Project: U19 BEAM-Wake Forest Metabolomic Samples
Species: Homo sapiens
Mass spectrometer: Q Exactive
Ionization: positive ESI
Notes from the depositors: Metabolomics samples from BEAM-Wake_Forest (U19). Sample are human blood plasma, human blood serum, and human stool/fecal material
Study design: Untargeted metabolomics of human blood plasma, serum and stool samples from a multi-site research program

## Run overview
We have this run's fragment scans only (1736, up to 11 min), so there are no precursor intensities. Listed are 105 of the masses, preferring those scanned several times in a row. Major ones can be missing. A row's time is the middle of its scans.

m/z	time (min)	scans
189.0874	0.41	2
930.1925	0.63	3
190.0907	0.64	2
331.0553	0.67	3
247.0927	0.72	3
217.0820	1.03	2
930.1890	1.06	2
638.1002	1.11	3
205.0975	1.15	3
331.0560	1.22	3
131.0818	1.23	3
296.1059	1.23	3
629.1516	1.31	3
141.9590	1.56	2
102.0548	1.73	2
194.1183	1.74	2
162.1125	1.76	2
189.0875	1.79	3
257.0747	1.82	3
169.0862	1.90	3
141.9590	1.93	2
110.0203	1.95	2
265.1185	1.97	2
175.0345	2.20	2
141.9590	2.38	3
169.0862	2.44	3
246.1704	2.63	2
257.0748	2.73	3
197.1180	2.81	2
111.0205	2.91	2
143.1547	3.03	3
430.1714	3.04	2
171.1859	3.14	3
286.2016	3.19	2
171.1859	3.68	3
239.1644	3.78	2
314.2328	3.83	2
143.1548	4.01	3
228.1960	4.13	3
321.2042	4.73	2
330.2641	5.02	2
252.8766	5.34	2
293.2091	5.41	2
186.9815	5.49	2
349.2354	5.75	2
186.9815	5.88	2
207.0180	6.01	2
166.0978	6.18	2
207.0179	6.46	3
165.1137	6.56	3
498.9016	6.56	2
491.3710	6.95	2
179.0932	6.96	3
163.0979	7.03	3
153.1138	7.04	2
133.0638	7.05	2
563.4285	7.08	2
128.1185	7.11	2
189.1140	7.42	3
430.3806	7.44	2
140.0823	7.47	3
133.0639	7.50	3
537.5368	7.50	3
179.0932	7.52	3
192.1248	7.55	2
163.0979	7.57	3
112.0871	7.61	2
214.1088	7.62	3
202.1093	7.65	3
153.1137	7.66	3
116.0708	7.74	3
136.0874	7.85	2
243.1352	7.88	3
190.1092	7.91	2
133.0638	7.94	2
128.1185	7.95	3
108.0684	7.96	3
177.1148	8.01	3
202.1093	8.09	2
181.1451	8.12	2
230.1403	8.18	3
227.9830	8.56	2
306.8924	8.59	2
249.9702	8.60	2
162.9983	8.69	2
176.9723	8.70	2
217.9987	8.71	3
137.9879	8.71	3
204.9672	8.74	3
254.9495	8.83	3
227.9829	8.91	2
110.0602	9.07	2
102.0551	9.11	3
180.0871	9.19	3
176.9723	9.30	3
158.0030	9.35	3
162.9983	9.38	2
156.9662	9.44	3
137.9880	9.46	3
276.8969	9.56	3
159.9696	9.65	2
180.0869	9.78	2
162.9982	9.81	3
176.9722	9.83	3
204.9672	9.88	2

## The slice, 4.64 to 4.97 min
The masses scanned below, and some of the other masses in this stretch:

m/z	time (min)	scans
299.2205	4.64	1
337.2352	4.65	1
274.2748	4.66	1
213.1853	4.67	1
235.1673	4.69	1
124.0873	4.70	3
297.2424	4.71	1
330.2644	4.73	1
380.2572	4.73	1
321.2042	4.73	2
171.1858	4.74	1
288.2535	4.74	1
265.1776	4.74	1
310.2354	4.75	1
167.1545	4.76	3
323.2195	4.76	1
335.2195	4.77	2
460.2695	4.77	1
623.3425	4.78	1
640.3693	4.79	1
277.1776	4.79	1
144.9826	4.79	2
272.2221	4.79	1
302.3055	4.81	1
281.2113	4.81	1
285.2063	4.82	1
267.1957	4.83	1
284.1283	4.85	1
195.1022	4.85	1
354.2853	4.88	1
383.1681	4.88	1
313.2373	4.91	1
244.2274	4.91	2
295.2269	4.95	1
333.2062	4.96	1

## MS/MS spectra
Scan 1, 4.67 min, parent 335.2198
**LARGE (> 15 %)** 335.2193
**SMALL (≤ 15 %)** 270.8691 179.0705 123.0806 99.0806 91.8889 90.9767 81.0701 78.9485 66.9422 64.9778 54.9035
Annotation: Tentative composition C18H32NaO4+.

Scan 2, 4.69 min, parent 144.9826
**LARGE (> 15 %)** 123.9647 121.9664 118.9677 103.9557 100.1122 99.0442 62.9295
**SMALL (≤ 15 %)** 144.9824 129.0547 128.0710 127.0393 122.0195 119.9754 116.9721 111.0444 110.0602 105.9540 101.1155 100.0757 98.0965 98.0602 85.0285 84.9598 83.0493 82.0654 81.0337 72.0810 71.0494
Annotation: Likely inorganic or metal-containing ion. A better scan would help confirm this.

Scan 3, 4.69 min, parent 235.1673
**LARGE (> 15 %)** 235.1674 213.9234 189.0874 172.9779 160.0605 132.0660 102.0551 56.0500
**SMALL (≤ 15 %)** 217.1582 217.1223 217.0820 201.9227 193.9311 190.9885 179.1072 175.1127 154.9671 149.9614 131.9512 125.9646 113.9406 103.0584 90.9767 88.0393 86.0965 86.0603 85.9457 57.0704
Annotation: Ion formula C13H24NaO2+; adduct and structure open. Another ion of the same compound would help confirm this. Some main peaks are unassigned, so the spectrum may be mixed.

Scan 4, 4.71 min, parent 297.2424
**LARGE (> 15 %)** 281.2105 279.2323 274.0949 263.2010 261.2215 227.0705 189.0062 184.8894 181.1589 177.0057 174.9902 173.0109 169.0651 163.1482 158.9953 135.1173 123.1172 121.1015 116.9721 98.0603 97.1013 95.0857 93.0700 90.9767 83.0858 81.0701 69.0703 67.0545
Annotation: Ion formula C18H33O3+; adduct and structure open. Some main peaks are unassigned, so the spectrum may be mixed.

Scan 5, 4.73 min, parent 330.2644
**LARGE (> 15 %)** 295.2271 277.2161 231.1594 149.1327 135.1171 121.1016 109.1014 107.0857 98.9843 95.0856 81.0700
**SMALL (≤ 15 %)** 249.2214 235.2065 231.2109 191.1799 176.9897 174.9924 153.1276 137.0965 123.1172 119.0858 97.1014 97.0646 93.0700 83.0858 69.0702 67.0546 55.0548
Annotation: C18H36NO4+; most likely C18H32O4 as [M+NH4]+. No structure assigned.
Assigned peaks:
- 295.2271 C18H31O3+ (H2O + NH3 lost)
- 277.2161 C18H29O2+ (2 H2O + NH3 lost)
- 249.2214 C17H29O+
- 235.2065 C16H27O+
- 231.2109 C17H27+
- 231.1594 C12H23O4+ (C6H13N lost)
- 153.1276 C10H17O+ (C8H19NO3 lost)
- 149.1327 C11H17+
- 137.0965 C9H13O+
- 135.1171 C10H15+
- 123.1172 C9H15+
- 121.1016 C9H13+
- 119.0858 C9H11+
- 109.1014 C8H13+
- 107.0857 C8H11+
- 97.1014 C7H13+
- 97.0646 C6H9O+
- 95.0856 C7H11+
- 93.0700 C7H9+
- 83.0858 C6H11+
- 81.0700 C6H9+
- 69.0702 C5H9+
- 67.0546 C5H7+
- 55.0548 C4H7+

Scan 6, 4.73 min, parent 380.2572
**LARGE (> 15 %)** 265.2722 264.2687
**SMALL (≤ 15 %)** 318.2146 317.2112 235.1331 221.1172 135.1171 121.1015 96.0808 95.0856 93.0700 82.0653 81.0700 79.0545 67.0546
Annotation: Probably SPBP 18:1;O2, C18H38NO5P, as [M+H]+. Some main peaks are unassigned, so the spectrum may be mixed.

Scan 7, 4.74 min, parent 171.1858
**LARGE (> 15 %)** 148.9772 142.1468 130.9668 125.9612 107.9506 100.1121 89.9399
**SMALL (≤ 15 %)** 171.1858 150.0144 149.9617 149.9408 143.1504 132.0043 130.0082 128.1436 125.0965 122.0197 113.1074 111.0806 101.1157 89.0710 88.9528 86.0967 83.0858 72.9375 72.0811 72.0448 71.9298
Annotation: Ion formula C10H23N2+; adduct and structure open. A better scan would help confirm this. Some main peaks are unassigned, so the spectrum may be mixed.

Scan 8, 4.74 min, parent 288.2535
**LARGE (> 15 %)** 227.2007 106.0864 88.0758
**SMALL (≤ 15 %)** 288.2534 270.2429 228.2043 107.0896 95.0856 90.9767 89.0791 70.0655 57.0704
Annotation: [M+H]+, C16H33NO3, CCCCCCCCCCCC(=O)N(CCO)CCO, Lauryl diethanolamide [level 2] Chain, branch and double-bond positions are not determined.
Assigned peaks:
- 288.2534 C16H34NO3+ precursor
- 270.2429 C16H32NO2+ (H2O lost)
- 227.2007 C14H27O2+ (C2H7NO lost)
- 106.0864 C4H12NO2+ (C12H22O lost)
- 95.0856 C7H11+
- 88.0758 C4H10NO+
- 70.0655 C4H8N+
- 57.0704 C4H9+

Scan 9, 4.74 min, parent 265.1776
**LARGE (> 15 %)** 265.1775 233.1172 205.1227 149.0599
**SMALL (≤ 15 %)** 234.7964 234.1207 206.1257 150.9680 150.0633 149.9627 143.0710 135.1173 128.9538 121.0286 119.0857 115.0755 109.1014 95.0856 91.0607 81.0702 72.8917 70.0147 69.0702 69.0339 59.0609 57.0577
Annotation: Ion formula C14H26NaO3+; adduct and structure open. Another ion of the same compound would help confirm this. Some main peaks are unassigned, so the spectrum may be mixed.

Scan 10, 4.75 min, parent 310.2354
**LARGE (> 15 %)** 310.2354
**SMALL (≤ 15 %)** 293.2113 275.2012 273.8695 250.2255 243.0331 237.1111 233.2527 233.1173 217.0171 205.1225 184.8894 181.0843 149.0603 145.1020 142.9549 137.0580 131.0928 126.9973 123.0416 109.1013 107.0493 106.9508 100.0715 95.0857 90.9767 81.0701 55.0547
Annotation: Comes out with scan 8, and together they fit one molecule, C16H33NO3, as [M+H]+ there and [M+Na]+ here. So this ion is probably C16H33NNaO3+.

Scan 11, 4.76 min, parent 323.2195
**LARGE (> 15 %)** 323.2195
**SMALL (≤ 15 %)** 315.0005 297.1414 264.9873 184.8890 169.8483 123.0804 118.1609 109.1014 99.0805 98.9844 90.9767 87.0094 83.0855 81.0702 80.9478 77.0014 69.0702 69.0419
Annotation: Tentative composition C17H32NaO4+. The call may need more than this one scan.

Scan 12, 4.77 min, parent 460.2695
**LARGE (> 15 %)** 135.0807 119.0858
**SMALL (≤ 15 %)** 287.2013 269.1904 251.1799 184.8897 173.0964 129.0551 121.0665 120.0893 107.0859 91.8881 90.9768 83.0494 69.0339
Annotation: Formula candidates: C26H38NO6+, score 0.71. If C26H38NO6+: assigned product ions: 287.2013 C19H27O2+, 269.1904 C19H25O+, 251.1799 C19H23+, 135.0807 C9H11O+, 119.0858 C9H11+, 107.0859 C8H11+. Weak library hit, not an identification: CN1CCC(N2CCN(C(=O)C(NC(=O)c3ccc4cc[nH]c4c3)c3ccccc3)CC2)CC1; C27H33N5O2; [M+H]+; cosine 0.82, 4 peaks.

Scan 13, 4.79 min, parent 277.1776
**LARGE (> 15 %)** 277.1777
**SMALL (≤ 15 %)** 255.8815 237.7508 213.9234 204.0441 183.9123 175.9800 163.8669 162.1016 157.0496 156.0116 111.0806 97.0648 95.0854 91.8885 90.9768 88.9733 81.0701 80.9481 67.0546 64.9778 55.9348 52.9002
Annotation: Ion formula C15H26NaO3+; adduct and structure open. Another ion of the same compound would help confirm this.

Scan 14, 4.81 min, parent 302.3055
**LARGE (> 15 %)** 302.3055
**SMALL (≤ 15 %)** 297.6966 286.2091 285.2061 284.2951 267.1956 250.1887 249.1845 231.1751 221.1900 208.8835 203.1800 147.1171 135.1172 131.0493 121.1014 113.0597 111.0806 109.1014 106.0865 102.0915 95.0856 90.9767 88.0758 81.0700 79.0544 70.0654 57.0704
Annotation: Tentative composition C18H40NO2+.

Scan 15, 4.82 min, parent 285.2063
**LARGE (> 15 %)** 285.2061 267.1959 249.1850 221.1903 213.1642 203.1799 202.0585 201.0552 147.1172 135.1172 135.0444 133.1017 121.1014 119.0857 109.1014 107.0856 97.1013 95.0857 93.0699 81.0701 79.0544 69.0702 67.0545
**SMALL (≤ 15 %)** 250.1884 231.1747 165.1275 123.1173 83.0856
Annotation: Ion formula C16H29O4+; adduct and structure open.
Assigned peaks:
- 285.2061 C16H29O4+ precursor
- 267.1959 C16H27O3+ (H2O lost)
- 249.1850 C16H25O2+ (2 H2O lost)
- 231.1747 C16H23O+ (3 H2O lost)
- 221.1903 C15H25O+ (CH2O2 + H2O lost)
- 213.1642 C16H21+
- 203.1799 C15H23+
- 165.1275 C11H17O+ (C5H12O3 lost)
- 147.1172 C11H15+
- 135.1172 C10H15+ (C6H14O4 lost)
- 135.0444 C8H7O2+
- 133.1017 C10H13+
- 123.1173 C9H15+ (C7H14O4 lost)
- 121.1014 C9H13+ (C7H16O4 lost)
- 119.0857 C9H11+
- 109.1014 C8H13+ (C8H16O4 lost)
- 107.0856 C8H11+ (C8H18O4 lost)
- 97.1013 C7H13+ (C9H16O4 lost)
- 95.0857 C7H11+ (C9H18O4 lost)
- 93.0699 C7H9+ (C9H20O4 lost)
- 83.0856 C6H11+
- 81.0701 C6H9+
- 79.0544 C6H7+
- 69.0702 C5H9+
- 67.0545 C5H7+

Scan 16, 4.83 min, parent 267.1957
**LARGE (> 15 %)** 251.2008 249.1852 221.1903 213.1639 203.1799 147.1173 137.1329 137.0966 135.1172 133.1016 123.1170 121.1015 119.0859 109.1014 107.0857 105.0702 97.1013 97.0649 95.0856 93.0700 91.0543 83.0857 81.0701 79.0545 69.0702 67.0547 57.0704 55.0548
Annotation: Ion formula C16H27O3+; adduct and structure open.
Assigned peaks:
- 249.1852 C16H25O2+ (H2O lost)
- 221.1903 C15H25O+ (CH2O2 lost)
- 213.1639 C16H21+ (3 H2O lost)
- 203.1799 C15H23+ (CH2O2 + H2O lost)
- 147.1173 C11H15+ (C5H12O3 lost)
- 137.1329 C10H17+ (C6H10O3 lost)
- 137.0966 C9H13O+ (C7H14O2 lost)
- 135.1172 C10H15+ (C6H12O3 lost)
- 133.1016 C10H13+ (C6H14O3 lost)
- 123.1170 C9H15+ (C7H12O3 lost)
- 121.1015 C9H13+ (C7H14O3 lost)
- 119.0859 C9H11+ (C7H16O3 lost)
- 109.1014 C8H13+ (C8H14O3 lost)
- 107.0857 C8H11+ (C8H16O3 lost)
- 105.0702 C8H9+ (C8H18O3 lost)
- 97.1013 C7H13+ (C9H14O3 lost)
- 97.0649 C6H9O+ (C10H18O2 lost)
- 95.0856 C7H11+ (C9H16O3 lost)
- 93.0700 C7H9+ (C9H18O3 lost)
- 91.0543 C7H7+ (C9H20O3 lost)
- 83.0857 C6H11+ (C10H16O3 lost)
- 81.0701 C6H9+ (C10H18O3 lost)
- 79.0545 C6H7+ (C10H20O3 lost)
- 69.0702 C5H9+ (C11H18O3 lost)
- 67.0547 C5H7+
- 57.0704 C4H9+
- 55.0548 C4H7+

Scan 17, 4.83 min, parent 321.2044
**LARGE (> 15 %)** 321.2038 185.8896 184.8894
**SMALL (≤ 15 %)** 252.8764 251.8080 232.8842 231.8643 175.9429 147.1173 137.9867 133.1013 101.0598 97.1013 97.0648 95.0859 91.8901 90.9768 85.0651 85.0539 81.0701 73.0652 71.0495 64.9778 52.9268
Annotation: Ion formula C17H30NaO4+; adduct and structure open. Another ion of the same compound would help confirm this. Some main peaks are unassigned, so the spectrum may be mixed.

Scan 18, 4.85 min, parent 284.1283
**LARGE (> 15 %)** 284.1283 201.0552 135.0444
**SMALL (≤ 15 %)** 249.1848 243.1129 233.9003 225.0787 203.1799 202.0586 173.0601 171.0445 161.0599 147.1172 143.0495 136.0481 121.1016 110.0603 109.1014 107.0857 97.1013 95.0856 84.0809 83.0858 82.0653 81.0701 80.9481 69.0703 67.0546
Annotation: C17H18NO3+; most likely C17H17NO3 as [M+H]+. No structure assigned. Likely class: Benzodioxoles.
Assigned peaks:
- 284.1283 C17H18NO3+ precursor
- 201.0552 C12H9O3+ (C5H9N lost)
- 173.0601 C11H9O2+ (C6H9NO lost)
- 171.0445 C11H7O2+ (C6H11NO lost)
- 161.0599 C10H9O2+ (C7H9NO lost)
- 147.1172 C11H15+ (C6H3NO3 lost)
- 143.0495 C10H7O+ (C7H11NO2 lost)
- 135.0444 C8H7O2+ (C9H11NO lost)
- 121.1016 C9H13+ (C8H5NO3 lost)
- 110.0603 C6H8NO+ (C11H10O2 lost)
- 109.1014 C8H13+ (C9H5NO3 lost)
- 107.0857 C8H11+ (C9H7NO3 lost)
- 97.1013 C7H13+ (C10H5NO3 lost)
- 95.0856 C7H11+ (C10H7NO3 lost)
- 84.0809 C5H10N+
- 83.0858 C6H11+
- 82.0653 C5H8N+
- 81.0701 C6H9+
- 69.0703 C5H9+
- 67.0546 C5H7+
Candidates for C17H17NO3 [M+H]+, with the chance of each:
- O=C(C=CC=Cc1ccc2c(c1)OCO2)N1C=CCCC1 (in silico) 15%
- not listed 85%

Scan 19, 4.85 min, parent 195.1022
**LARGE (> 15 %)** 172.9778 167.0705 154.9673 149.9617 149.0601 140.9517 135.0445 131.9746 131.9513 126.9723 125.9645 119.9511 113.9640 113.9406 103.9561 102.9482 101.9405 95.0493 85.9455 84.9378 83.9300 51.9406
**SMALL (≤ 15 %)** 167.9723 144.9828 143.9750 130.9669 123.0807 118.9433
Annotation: C11H15O3+; most likely C11H14O3 as [M+H]+. No structure assigned. Some main peaks are unassigned, so the spectrum may be mixed.

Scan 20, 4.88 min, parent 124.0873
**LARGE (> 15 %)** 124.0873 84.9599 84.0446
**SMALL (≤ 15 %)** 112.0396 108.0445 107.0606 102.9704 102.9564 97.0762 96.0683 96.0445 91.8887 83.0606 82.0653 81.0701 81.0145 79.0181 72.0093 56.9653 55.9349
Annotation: Tentative composition C6H10N3+. The call may need more than this one scan.

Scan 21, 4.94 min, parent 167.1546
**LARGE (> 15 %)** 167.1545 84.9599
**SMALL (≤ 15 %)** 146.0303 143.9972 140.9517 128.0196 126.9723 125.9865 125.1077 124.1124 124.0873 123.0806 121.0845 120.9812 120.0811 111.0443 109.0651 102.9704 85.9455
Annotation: Tentative composition C10H19N2+. The call may need more than this one scan. Some main peaks are unassigned, so the spectrum may be mixed.

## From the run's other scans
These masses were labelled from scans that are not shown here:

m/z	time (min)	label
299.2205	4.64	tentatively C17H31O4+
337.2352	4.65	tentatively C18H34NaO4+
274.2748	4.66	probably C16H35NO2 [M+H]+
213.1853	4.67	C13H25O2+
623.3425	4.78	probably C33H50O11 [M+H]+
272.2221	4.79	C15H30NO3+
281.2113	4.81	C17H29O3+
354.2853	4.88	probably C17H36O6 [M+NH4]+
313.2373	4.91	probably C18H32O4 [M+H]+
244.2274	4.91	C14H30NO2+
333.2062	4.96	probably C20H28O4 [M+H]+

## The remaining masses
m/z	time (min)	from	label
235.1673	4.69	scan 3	probably C13H24NaO2+ (the spectrum may be mixed)
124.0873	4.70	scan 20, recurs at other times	tentatively C6H10N3+ (perhaps background, or a peak's tail)
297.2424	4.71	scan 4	probably C18H33O3+ (the spectrum may be mixed)
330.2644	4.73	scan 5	probably C18H32O4 [M+NH4]+
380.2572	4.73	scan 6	likely SPBP 18:1;O2, C18H38NO5P [M+H]+ (the spectrum may be mixed)
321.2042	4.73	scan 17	probably C17H30NaO4+ (the spectrum may be mixed)
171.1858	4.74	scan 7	probably C10H23N2+ (the spectrum may be mixed)
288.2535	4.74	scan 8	putatively Lauryl diethanolamide or an isomer, C16H33NO3 [M+H]+, usually a lab contaminant
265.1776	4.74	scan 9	probably C14H26NaO3+ (the spectrum may be mixed)
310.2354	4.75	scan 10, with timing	probably [M+Na]+ of the molecule that gives 288.2535 (putatively Lauryl diethanolamide or an isomer), usually a lab contaminant
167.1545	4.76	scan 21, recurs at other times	tentatively C10H19N2+ (the spectrum may be mixed) (perhaps background, or a peak's tail)
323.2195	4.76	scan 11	tentatively C17H32NaO4+
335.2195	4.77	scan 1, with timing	probably [M+Na]+ of the molecule that gives 330.2644 (C18H32O4)
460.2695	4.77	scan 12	unlabelled
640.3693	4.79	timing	probably [M+NH4]+ of the molecule that gives 623.3425 (C33H50O11)
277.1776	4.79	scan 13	probably C15H26NaO3+
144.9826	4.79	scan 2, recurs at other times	probably an inorganic or metal-containing ion (perhaps background, or a peak's tail)
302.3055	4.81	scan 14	tentatively C18H40NO2+
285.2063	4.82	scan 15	C16H29O4+
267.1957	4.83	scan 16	C16H27O3+
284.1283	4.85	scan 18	probably C17H17NO3 [M+H]+
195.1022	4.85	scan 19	probably C11H14O3 [M+H]+ (the spectrum may be mixed)
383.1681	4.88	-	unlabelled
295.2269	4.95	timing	probably [M+H-H2O]+ of the molecule that gives 313.2373 (C18H32O4)

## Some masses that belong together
- At 4.73 min, 2 masses probably come from one molecule, C18H32O4: 330.2644 [M+NH4]+ and 335.2195 [M+Na]+.
- At 4.74 min, 2 masses probably come from one molecule, putatively Lauryl diethanolamide or an isomer (C16H33NO3), usually a lab contaminant: 288.2535 [M+H]+ and 310.2354 [M+Na]+.
- At 4.78 min, 2 masses probably come from one molecule, C33H50O11: 623.3425 [M+H]+ and 640.3693 [M+NH4]+.
- At 4.91 min, 2 masses probably come from one molecule, C18H32O4: 313.2373 [M+H]+ and 295.2269 [M+H-H2O]+.